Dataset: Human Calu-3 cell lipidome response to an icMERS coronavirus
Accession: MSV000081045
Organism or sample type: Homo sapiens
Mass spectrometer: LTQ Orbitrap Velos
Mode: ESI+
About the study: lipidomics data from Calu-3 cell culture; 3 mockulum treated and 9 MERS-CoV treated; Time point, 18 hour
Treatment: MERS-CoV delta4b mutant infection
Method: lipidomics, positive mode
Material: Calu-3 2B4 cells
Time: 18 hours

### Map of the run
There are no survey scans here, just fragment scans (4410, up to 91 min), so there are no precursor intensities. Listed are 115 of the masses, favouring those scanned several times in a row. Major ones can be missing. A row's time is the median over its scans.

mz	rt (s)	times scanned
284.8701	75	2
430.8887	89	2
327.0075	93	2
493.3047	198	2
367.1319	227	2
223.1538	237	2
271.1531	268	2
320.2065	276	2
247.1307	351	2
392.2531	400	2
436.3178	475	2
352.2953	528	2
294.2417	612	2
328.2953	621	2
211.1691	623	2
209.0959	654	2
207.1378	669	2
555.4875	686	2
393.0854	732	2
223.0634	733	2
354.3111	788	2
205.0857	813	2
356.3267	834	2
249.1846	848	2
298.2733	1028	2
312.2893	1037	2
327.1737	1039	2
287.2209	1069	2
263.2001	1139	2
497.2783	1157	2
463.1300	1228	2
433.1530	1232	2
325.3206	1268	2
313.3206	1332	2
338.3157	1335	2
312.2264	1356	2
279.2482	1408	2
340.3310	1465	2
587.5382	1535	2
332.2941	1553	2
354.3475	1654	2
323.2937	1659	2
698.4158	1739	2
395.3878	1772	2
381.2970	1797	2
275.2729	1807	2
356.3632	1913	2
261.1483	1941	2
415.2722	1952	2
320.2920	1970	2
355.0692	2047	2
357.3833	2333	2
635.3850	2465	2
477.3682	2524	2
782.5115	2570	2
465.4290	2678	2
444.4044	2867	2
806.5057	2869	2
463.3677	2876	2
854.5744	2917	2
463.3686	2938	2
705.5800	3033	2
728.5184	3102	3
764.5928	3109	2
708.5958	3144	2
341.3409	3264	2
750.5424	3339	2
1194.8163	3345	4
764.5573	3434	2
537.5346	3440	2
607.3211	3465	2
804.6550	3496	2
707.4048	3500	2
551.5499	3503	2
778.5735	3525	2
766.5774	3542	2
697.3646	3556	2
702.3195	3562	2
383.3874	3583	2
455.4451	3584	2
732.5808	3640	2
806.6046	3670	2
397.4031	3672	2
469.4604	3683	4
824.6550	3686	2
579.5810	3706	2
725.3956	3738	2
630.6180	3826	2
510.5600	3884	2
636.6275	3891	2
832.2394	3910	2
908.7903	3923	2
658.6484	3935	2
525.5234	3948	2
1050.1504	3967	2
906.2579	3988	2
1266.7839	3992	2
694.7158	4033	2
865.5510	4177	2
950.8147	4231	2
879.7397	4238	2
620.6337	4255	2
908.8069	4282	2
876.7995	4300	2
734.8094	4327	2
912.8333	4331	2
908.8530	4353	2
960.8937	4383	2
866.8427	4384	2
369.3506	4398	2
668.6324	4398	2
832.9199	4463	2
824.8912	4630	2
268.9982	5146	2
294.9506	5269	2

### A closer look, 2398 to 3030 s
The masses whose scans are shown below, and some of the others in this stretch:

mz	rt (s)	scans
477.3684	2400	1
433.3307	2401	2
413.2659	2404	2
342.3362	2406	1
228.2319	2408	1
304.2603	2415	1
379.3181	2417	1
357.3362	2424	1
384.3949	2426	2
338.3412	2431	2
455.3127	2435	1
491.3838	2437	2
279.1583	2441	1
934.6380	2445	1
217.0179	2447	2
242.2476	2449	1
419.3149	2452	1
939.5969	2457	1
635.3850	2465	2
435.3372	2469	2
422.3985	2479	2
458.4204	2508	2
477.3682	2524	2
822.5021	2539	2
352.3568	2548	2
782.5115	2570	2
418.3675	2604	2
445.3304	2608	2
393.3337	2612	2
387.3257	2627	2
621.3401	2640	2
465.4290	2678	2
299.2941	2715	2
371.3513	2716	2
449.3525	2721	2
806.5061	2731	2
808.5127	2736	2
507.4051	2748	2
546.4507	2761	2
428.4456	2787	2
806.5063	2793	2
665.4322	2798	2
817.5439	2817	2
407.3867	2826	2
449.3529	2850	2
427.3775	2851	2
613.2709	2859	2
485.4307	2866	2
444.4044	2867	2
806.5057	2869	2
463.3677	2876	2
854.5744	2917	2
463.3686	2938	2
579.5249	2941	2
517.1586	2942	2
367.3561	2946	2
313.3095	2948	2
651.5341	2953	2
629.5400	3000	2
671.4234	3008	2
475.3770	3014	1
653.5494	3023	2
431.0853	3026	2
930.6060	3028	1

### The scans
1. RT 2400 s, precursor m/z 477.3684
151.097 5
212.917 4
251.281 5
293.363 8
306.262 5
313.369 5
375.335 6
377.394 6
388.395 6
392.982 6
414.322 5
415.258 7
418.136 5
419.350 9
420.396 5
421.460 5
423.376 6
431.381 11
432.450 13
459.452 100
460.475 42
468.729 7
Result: Best ion formula, uncertain: C28H49N2O4+. A better scan would help confirm this. Much of the strong signal is not assigned to this ion.

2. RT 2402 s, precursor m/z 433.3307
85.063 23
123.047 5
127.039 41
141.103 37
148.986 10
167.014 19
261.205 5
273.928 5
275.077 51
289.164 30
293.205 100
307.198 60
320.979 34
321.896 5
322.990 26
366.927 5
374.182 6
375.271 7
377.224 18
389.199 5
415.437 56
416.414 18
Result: Best ion formula, uncertain: C27H45O4+. A better scan would help confirm this. Much of the strong signal is not assigned to this ion.

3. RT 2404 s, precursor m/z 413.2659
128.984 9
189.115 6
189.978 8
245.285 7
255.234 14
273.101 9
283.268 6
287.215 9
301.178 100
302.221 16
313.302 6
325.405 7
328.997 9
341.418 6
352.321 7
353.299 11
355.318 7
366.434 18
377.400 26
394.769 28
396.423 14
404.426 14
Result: Best ion formula, uncertain: C24H38NaO4+.

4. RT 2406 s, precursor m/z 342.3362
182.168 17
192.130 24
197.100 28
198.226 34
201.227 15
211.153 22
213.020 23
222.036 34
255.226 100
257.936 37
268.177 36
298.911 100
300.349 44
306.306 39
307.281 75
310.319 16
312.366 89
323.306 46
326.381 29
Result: Best ion formula, uncertain: C21H44NO2+. A better scan would help confirm this. Much of the strong signal is not assigned to this ion.

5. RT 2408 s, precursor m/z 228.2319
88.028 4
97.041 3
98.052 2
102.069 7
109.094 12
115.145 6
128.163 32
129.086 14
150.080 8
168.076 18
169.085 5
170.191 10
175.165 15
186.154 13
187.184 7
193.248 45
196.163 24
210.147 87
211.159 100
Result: Best ion formula, uncertain: C14H30NO+. A better scan would help confirm this. Much of the strong signal is not assigned to this ion.

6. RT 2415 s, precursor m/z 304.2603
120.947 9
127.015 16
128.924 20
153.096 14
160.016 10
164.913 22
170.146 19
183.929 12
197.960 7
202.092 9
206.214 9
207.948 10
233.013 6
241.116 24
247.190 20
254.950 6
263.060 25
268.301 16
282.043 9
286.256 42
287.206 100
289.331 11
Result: Ion formula C18H35NNaO+; adduct and structure open. This ion alone may not settle the call. Much of the strong signal is not assigned to this ion.

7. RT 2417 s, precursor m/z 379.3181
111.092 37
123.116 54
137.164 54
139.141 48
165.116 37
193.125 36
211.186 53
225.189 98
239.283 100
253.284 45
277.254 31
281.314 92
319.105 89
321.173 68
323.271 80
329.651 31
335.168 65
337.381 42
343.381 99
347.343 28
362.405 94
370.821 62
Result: Best ion formula, uncertain: C22H44NaO3+. This ion alone may not settle the call. Much of the strong signal is not assigned to this ion.

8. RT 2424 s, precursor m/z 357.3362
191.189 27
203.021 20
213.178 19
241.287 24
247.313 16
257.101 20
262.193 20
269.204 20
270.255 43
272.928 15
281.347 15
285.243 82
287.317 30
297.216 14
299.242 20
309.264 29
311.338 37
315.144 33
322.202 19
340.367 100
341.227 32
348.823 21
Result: Best ion formula, uncertain: C22H45O3+. A better scan would help confirm this. Much of the strong signal is not assigned to this ion.

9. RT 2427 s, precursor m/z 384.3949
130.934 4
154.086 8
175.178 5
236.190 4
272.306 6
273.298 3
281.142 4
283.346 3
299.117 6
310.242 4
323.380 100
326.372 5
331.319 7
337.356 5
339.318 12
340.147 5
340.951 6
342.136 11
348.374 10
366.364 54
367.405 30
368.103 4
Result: Precursor loses 2 H2O to 348.374. Low-mass fragments fit 154.086 C8H12NO2+. Formula: undetermined. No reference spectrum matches.

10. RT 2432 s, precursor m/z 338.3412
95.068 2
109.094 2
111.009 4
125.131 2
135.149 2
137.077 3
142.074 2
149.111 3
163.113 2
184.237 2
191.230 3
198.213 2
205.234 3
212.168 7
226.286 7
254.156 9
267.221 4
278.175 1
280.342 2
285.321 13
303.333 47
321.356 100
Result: Ion formula C22H44NO+; adduct and structure open. A better scan would help confirm this. Much of the strong signal is not assigned to this ion.

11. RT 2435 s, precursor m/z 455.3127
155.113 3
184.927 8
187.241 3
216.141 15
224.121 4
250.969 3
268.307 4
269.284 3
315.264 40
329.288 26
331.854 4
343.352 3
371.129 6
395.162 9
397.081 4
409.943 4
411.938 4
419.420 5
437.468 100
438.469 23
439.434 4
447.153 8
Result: Best ion formula, uncertain: C27H44NaO4+. A better scan would help confirm this.

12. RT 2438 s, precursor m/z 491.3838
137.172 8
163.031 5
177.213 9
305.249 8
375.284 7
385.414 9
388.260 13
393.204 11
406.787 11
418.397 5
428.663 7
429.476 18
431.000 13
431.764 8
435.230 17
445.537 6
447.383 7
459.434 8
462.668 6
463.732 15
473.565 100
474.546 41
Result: Best ion formula, uncertain: C29H51N2O4+. A better scan would help confirm this.

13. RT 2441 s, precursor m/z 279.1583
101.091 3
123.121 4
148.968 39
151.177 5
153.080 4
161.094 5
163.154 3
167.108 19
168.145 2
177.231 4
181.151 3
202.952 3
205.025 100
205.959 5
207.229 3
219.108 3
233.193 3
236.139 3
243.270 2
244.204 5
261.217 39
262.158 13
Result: Ion formula C16H23O4+; adduct and structure open. A better scan would help confirm this. Much of the strong signal is not assigned to this ion.

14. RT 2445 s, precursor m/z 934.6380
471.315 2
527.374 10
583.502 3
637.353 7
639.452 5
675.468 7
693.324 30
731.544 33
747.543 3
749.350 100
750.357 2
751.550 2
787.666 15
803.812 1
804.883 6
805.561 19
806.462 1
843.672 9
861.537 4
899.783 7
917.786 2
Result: Best ion formula, uncertain: C56H88NO10+. A better scan would help confirm this. Much of the strong signal is not assigned to this ion.

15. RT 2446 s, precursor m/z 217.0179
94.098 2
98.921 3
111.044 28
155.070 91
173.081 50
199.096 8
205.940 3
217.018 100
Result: Low-mass fragments fit 111.044 C6H7O2+. Formula: undetermined. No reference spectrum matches.

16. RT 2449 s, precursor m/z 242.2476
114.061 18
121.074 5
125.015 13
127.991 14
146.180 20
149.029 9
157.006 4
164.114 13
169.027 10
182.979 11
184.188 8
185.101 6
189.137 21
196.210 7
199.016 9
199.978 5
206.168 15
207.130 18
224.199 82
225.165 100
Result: Best ion formula, uncertain: C15H32NO+. A better scan would help confirm this. Much of the strong signal is not assigned to this ion.

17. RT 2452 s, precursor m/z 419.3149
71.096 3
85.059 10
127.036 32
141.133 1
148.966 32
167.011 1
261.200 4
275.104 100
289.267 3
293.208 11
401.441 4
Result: Best ion formula, uncertain: C26H43O4+. A better scan would help confirm this. Much of the strong signal is not assigned to this ion.

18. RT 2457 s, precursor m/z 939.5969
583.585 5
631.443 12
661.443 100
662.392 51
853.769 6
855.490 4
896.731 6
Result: Tentatively CC(C)(C)c1cc(CCC(=O)OCC(CO)(COC(=O)CCc2cc(C(C)(C)C)c(O)c(C(C)(C)C)c2)COC(=O)CCc2cc(C(C)(C)C)c(O)c(C(C)(C)C)c2)cc(C(C)(C)C)c1O (C56H84O10, [M+Na]+). This ion alone may not settle the call.
Fragment ions:
- 662.392 C42H55NaO5+•
- 661.443 C40H62NaO6+
- 631.443 C34H63O10+

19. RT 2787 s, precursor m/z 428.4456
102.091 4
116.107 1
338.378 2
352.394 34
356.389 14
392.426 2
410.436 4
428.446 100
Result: Ion formula C27H58NO2+; adduct and structure open.
Fragment ions:
- 428.446 C27H58NO2+ (precursor)
- 410.436 C27H56NO+
- 392.426 C27H54N+
- 356.389 C23H50NO+
- 352.394 C24H50N+
- 338.378 C23H48N+
- 102.091 C5H12NO+

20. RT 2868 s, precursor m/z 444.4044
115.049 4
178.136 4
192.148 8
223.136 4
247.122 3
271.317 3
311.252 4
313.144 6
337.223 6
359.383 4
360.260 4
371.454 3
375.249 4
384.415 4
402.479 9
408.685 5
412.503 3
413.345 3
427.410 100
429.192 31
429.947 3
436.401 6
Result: Best ion formula, uncertain: C26H54NO4+. Much of the strong signal is not assigned to this ion.

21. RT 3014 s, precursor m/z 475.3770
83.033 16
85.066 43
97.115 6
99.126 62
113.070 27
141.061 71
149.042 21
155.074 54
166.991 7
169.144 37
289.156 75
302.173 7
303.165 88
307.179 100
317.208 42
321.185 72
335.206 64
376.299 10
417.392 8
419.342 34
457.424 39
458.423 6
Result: Ion formula C30H51O4+; adduct and structure open. A better scan would help confirm this. Much of the strong signal is not assigned to this ion.

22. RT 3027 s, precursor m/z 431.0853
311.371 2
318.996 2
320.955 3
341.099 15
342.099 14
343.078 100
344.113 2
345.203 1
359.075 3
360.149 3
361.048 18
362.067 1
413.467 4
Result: Candidate ion formulas, none certain: C19H21NaO8P+, score 0.42. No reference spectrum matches.

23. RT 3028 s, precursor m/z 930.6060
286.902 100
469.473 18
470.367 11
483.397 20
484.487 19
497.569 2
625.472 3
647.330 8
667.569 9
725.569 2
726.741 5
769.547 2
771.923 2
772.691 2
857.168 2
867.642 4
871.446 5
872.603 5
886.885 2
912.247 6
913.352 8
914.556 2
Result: Best ion formula, uncertain: C49H89NO13P+. Much of the strong signal is not assigned to this ion.

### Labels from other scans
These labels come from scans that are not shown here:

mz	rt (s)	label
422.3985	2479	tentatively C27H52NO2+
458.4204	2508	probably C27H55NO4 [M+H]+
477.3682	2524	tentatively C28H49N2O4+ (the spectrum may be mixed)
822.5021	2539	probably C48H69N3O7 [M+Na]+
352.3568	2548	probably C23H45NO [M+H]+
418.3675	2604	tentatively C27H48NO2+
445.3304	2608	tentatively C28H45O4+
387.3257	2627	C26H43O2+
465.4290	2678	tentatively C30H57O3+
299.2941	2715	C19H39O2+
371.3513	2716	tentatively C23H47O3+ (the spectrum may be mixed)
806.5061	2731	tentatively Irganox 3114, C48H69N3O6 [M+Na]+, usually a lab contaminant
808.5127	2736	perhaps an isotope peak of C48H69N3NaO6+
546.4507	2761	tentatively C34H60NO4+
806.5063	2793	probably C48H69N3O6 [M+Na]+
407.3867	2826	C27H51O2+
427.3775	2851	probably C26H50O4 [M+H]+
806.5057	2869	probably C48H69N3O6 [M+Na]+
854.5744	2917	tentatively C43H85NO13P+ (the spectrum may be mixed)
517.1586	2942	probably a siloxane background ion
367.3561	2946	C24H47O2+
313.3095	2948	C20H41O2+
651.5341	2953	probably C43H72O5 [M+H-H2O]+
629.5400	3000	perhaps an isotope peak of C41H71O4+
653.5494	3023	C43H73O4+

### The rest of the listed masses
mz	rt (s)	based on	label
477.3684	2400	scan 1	tentatively C28H49N2O4+ (the spectrum may be mixed)
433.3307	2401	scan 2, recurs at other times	tentatively C27H45O4+ (the spectrum may be mixed) (perhaps background, or a peak's tail)
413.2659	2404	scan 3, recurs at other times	tentatively C24H38NaO4+ (perhaps background, or a peak's tail)
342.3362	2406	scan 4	tentatively C21H44NO2+ (the spectrum may be mixed)
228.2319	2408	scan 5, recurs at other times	tentatively C14H30NO+ (the spectrum may be mixed) (perhaps background, or a peak's tail)
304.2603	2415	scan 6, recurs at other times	probably C18H35NNaO+ (the spectrum may be mixed) (perhaps background, or a peak's tail)
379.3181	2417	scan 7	tentatively C22H44NaO3+ (the spectrum may be mixed)
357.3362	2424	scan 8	tentatively C22H45O3+ (the spectrum may be mixed)
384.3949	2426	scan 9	not assigned
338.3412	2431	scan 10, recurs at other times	probably C22H44NO+ (the spectrum may be mixed) (perhaps background, or a peak's tail)
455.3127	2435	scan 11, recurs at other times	tentatively C27H44NaO4+ (perhaps background, or a peak's tail)
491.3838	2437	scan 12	tentatively C29H51N2O4+
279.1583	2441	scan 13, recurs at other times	probably C16H23O4+ (the spectrum may be mixed) (perhaps background, or a peak's tail)
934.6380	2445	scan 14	tentatively C56H88NO10+ (the spectrum may be mixed)
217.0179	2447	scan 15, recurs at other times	not assigned (perhaps background, or a peak's tail)
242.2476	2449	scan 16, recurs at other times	tentatively C15H32NO+ (the spectrum may be mixed) (perhaps background, or a peak's tail)
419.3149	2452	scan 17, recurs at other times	tentatively C26H43O4+ (the spectrum may be mixed) (perhaps background, or a peak's tail)
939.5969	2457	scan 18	tentatively CC(C)(C)c1cc(CCC(=O)OCC(CO)(COC(=O)CCc2cc(C(C)(C)C)c(O)c(C(C)(C)C)c2)COC(=O)CCc2cc(C(C)(C)C)c(O)c(C(C)(C)C)c2)cc(C(C)(C)C)c1O, C56H84O10 [M+Na]+, usually a lab contaminant
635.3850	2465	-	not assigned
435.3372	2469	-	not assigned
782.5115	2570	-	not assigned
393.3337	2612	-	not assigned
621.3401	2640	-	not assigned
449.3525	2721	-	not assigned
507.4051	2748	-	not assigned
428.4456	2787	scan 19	C27H58NO2+
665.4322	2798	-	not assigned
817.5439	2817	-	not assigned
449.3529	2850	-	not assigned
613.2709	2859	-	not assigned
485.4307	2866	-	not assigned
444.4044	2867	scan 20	tentatively C26H54NO4+ (the spectrum may be mixed)
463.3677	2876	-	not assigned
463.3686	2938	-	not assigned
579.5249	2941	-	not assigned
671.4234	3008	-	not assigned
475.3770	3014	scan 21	probably C30H51O4+ (the spectrum may be mixed)
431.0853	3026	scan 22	not assigned
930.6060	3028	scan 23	tentatively C49H89NO13P+ (the spectrum may be mixed)